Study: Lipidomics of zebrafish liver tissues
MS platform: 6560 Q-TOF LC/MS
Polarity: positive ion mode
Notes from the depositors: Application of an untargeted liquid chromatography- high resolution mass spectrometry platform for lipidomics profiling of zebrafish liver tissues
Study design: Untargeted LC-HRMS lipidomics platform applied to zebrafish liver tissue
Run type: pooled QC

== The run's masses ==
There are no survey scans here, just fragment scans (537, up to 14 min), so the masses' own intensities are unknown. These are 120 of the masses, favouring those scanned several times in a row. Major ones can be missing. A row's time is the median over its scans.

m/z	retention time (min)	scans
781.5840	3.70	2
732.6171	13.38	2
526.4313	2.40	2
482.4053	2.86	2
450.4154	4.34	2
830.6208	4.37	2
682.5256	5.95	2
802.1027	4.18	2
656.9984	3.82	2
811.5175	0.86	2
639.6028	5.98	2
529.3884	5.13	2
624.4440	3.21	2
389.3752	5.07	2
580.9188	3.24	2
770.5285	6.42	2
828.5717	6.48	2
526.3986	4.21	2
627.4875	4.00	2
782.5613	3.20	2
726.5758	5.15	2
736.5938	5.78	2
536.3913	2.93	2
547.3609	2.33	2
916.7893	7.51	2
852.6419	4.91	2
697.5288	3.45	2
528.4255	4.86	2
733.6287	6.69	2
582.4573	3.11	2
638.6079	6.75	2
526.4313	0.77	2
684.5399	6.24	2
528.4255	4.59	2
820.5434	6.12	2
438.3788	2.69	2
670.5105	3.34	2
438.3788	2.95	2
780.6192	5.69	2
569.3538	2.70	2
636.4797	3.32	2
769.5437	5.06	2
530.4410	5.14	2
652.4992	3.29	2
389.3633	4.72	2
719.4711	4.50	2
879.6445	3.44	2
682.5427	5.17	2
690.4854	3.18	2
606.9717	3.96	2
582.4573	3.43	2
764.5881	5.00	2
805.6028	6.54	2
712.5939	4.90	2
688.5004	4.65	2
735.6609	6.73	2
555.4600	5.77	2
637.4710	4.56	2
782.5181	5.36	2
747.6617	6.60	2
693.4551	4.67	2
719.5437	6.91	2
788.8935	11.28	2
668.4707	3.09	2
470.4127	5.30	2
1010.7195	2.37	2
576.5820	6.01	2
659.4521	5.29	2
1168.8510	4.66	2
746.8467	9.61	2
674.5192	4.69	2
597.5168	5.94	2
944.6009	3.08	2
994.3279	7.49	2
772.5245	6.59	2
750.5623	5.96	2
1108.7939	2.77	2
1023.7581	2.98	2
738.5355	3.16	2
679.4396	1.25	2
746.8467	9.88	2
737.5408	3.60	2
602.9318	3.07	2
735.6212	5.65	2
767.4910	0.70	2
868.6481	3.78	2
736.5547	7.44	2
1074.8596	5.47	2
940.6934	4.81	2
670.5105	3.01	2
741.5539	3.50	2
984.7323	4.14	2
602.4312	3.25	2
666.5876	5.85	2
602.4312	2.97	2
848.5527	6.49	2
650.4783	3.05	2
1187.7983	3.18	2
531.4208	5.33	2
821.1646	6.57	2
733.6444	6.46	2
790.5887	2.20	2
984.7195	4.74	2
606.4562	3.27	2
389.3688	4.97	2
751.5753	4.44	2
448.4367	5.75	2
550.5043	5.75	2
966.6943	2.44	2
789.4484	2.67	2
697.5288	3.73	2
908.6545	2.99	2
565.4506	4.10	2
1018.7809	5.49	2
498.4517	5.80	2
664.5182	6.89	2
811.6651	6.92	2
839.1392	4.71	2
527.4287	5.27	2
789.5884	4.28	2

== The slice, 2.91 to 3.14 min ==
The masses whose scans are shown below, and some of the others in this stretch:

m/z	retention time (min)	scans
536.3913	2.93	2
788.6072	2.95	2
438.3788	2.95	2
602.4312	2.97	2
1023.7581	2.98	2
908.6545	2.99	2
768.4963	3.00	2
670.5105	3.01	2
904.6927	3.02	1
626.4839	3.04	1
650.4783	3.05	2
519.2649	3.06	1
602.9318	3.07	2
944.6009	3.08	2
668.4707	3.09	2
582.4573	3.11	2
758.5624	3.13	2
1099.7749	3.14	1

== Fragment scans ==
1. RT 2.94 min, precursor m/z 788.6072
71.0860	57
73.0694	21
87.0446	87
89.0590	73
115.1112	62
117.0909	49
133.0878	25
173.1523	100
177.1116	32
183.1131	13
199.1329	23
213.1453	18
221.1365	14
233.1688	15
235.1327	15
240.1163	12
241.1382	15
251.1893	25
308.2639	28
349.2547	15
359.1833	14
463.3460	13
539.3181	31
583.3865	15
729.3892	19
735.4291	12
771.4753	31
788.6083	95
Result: Low-mass fragments fit 89.0590 C4H9O2+, 87.0446 C4H7O2+, 71.0860 C5H11+. Commonly read as 89.0590 (polyethylene glycol unit), though other structures fit.

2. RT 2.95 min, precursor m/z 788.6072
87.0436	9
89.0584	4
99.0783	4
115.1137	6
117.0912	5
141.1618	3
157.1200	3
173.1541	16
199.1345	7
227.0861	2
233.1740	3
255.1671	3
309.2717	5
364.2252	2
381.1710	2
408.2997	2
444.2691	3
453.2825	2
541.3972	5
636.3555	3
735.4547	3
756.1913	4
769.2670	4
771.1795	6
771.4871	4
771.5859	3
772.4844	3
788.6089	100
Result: Low-mass fragments fit 173.1541 C10H21O2+, 117.0912 C6H13O2+, 87.0436 C4H7O2+.

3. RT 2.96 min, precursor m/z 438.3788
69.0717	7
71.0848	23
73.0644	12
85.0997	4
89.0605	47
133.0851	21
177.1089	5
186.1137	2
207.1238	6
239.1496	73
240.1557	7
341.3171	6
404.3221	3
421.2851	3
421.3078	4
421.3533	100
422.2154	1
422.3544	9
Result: Likely formula C23H48O6 ([M+NH4]+, ion C23H52NO6+). Likely class: Organooxygen compounds.
Peak formulas, by exact mass: 71.0848: C5H11+; 73.0644: C4H9O+; 207.1238: C9H19O5+; 239.1496: C10H23O6+; 421.3533: C23H49O6+

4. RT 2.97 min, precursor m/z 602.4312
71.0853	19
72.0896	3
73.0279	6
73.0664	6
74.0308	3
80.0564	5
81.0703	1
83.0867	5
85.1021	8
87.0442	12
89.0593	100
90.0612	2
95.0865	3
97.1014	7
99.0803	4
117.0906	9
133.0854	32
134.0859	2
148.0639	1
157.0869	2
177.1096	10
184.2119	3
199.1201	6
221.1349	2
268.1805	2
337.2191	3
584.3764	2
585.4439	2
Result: Tentative composition C32H60NO9+. This scan alone may not settle the call.
Peak formulas, by exact mass: 71.0853: C5H11+; 73.0279: C3H5O2+; 85.1021: C6H13+; 87.0442: C4H7O2+; 97.1014: C7H13+; 117.0906: C6H13O2+

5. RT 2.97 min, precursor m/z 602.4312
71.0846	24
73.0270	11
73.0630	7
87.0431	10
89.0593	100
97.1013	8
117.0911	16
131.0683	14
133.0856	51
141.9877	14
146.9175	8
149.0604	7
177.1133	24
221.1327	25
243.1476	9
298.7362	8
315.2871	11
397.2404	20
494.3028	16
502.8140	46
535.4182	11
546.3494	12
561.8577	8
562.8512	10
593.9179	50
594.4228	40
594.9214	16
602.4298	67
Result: Tentative composition C32H60NO9+.
Peak formulas, by exact mass: 71.0846: C5H11+; 87.0431: C4H7O2+; 97.1013: C7H13+; 117.0911: C6H13O2+; 149.0604: C9H9O2+; 221.1327: C17H17+; 315.2871: C19H39O3+; 397.2404: C18H37O9+; 535.4182: C29H59O8+; 602.4298: precursor

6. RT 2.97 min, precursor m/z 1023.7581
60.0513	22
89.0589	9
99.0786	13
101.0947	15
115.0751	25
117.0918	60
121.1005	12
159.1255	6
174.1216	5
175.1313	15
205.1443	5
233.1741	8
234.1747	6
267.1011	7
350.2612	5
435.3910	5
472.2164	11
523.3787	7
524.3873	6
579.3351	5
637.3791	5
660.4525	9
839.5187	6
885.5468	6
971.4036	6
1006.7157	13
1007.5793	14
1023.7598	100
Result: Low-mass fragments fit 121.1005 C9H13+, 117.0918 C6H13O2+, 89.0589 C4H9O2+. Commonly read as 89.0589 (polyethylene glycol unit), though other structures fit.

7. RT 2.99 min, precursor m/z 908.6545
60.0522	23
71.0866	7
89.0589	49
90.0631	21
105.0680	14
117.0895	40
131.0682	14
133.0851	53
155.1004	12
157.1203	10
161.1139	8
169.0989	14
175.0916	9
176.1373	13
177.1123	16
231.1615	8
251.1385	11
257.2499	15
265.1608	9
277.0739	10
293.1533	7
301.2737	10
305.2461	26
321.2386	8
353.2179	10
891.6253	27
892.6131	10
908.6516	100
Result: Low-mass fragments fit 89.0589 C4H9O2+. Commonly read as 89.0589 (polyethylene glycol unit), though other structures fit.

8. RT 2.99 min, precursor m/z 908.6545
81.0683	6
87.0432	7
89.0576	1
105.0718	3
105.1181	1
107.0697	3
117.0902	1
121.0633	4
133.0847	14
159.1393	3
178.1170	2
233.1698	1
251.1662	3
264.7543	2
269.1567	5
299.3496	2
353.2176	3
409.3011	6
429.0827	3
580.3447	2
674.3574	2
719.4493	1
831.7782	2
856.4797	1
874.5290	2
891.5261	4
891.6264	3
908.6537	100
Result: Low-mass fragments fit 107.0697 C4H11O3+, 87.0432 C4H7O2+.

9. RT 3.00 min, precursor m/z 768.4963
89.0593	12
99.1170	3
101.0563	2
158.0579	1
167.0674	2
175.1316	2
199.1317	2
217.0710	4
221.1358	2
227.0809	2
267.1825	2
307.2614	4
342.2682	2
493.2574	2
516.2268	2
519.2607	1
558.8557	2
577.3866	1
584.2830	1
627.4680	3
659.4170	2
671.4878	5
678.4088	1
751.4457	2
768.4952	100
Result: Losses from the precursor: C2H8NO4P to 627.4680. Low-mass fragments fit 99.1170 C7H15+, 89.0593 C4H9O2+. Commonly read as 89.0593 (polyethylene glycol unit), though other structures fit.

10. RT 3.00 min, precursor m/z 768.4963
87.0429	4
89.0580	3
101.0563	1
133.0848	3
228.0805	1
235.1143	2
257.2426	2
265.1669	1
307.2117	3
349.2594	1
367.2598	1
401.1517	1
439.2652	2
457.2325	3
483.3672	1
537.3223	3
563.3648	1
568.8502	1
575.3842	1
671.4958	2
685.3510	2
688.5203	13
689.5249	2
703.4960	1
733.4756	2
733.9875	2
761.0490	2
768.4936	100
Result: Losses from the precursor: HPO3 to 688.5203. Low-mass fragments fit 87.0429 C4H7O2+.

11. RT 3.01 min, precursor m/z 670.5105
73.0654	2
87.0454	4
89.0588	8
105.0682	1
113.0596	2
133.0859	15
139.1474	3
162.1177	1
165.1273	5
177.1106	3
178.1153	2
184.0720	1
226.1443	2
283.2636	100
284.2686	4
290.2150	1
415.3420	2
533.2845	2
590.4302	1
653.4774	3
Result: [M+NH4]+ of C34H68O11; a weak lead is CCCCCCCCCCCCCCCC(=O)OCCOCCOCCOCCOCCOCCOCCOCCOCCO or something close to it.
Peak formulas, by exact mass: 89.0588: C4H9O2+; 133.0859: C6H13O3+; 165.1273: C11H17O+; 283.2636: C18H35O2+

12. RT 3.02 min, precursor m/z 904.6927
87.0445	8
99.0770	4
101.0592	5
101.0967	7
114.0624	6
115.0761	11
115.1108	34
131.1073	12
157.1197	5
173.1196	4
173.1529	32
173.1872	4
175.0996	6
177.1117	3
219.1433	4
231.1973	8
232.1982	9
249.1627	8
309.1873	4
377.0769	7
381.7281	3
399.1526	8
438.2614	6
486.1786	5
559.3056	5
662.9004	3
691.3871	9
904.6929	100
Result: Low-mass fragments fit 131.1073 C7H15O2+, 115.0761 C6H11O2+, 101.0967 C6H13O+, 87.0445 C4H7O2+.

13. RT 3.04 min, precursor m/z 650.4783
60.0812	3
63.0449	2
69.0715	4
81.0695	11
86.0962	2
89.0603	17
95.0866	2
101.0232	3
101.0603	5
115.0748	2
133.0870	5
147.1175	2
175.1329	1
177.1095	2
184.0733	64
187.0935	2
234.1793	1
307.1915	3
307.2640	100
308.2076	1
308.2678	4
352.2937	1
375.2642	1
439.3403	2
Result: Fragments are those of a phosphatidylcholine. Mass fits PC 26:0, C34H68NO8P, as [M+H]+.
Peak formulas, by exact mass: 81.0695: C6H9+; 101.0603: C5H9O2+; 184.0733: C5H15NO4P+; 307.2640: C20H35O2+

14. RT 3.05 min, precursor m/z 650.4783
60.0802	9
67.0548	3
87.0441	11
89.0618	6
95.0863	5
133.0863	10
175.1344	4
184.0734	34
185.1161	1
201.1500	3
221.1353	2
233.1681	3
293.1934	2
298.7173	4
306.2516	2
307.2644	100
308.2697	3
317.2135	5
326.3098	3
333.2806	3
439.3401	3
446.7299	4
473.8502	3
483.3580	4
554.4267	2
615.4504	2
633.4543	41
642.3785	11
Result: A weak lead: PC 26:0, C34H68NO8P, [M+H]+. This scan alone may not settle the call.
Peak formulas, by exact mass: 60.0802: C3H10N+; 87.0441: C4H7O2+; 95.0863: C7H11+; 184.0734: C5H15NO4P+; 307.2644: C20H35O2+

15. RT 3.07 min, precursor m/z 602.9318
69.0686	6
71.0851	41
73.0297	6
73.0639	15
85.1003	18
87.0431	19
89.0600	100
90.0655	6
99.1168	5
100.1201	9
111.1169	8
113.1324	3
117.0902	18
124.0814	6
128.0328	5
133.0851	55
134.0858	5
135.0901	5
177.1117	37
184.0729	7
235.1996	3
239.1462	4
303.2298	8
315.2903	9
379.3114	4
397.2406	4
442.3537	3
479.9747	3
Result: Low-mass fragments fit 111.1169 C8H15+, 89.0600 C4H9O2+, 87.0431 C4H7O2+, 85.1003 C6H13+, 71.0851 C5H11+. Commonly read as 89.0600 (polyethylene glycol unit), though other structures fit.

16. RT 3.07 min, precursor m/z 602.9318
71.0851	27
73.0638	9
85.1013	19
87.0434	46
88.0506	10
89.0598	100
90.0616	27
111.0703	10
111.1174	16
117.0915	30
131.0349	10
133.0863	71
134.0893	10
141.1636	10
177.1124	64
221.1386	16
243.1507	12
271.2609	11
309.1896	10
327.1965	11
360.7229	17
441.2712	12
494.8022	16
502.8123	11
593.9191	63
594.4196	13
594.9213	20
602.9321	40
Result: Low-mass fragments fit 141.1636 C10H21+, 133.0863 C6H13O3+, 117.0915 C6H13O2+, 111.1174 C8H15+, 89.0598 C4H9O2+, 87.0434 C4H7O2+, 85.1013 C6H13+, 71.0851 C5H11+. Commonly read as 133.0863 (polyethylene glycol unit), 89.0598 (polyethylene glycol unit), though other structures fit.

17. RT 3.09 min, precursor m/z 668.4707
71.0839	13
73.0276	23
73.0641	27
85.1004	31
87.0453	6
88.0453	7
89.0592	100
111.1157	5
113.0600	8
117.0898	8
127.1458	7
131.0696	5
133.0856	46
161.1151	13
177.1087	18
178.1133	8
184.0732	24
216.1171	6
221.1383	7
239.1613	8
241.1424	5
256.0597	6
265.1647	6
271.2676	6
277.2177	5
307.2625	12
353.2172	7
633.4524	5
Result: Low-mass fragments fit 113.0600 C6H9O2+, 89.0592 C4H9O2+, 85.1004 C6H13+, 73.0276 C3H5O2+. Commonly read as 89.0592 (polyethylene glycol unit), though other structures fit.

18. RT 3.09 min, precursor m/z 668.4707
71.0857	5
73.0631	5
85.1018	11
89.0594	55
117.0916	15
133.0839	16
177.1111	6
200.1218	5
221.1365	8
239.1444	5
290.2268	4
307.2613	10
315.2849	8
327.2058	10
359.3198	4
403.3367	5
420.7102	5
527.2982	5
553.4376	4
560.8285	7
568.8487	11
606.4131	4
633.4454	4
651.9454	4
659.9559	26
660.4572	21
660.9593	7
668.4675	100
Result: Low-mass fragments fit 117.0916 C6H13O2+, 89.0594 C4H9O2+, 85.1018 C6H13+, 71.0857 C5H11+. Commonly read as 89.0594 (polyethylene glycol unit), though other structures fit.

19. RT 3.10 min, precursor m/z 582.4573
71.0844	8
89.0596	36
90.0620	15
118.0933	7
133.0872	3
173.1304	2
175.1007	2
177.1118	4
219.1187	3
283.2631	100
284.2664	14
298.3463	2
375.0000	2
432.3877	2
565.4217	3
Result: [M+NH4]+ of C30H60O9; a weak lead is CCCCCCCCCCCCCCCC(=O)OCCOCCOCCOCCOCCOCCOCCO or something close to it.
Peak formulas, by exact mass: 71.0844: C5H11+; 89.0596: C4H9O2+; 177.1118: C8H17O4+; 283.2631: C18H35O2+

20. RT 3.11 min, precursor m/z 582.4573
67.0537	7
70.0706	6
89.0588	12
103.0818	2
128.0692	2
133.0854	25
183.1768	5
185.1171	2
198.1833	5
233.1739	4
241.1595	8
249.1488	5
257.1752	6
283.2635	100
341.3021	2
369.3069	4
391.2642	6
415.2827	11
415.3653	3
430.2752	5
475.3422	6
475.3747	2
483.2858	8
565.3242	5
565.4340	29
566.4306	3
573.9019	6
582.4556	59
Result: Low-mass fragments fit 89.0588 C4H9O2+, 67.0537 C5H7+.

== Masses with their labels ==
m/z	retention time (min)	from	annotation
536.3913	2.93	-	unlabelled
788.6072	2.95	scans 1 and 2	unlabelled
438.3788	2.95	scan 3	probably C23H48O6 [M+NH4]+
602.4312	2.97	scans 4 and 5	tentatively C32H60NO9+
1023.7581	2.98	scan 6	unlabelled
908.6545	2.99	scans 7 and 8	unlabelled
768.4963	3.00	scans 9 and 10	unlabelled
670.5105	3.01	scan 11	tentatively CCCCCCCCCCCCCCCC(=O)OCCOCCOCCOCCOCCOCCOCCOCCOCCO or an isomer, C34H68O11 [M+NH4]+, usually a lab contaminant
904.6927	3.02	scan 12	unlabelled
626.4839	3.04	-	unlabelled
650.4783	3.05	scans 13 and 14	PC 26:0, C34H68NO8P [M+H]+
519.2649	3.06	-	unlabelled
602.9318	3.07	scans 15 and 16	unlabelled
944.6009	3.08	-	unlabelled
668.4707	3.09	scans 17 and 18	unlabelled
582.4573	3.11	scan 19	tentatively CCCCCCCCCCCCCCCC(=O)OCCOCCOCCOCCOCCOCCOCCO or an isomer, C30H60O9 [M+NH4]+, usually a lab contaminant
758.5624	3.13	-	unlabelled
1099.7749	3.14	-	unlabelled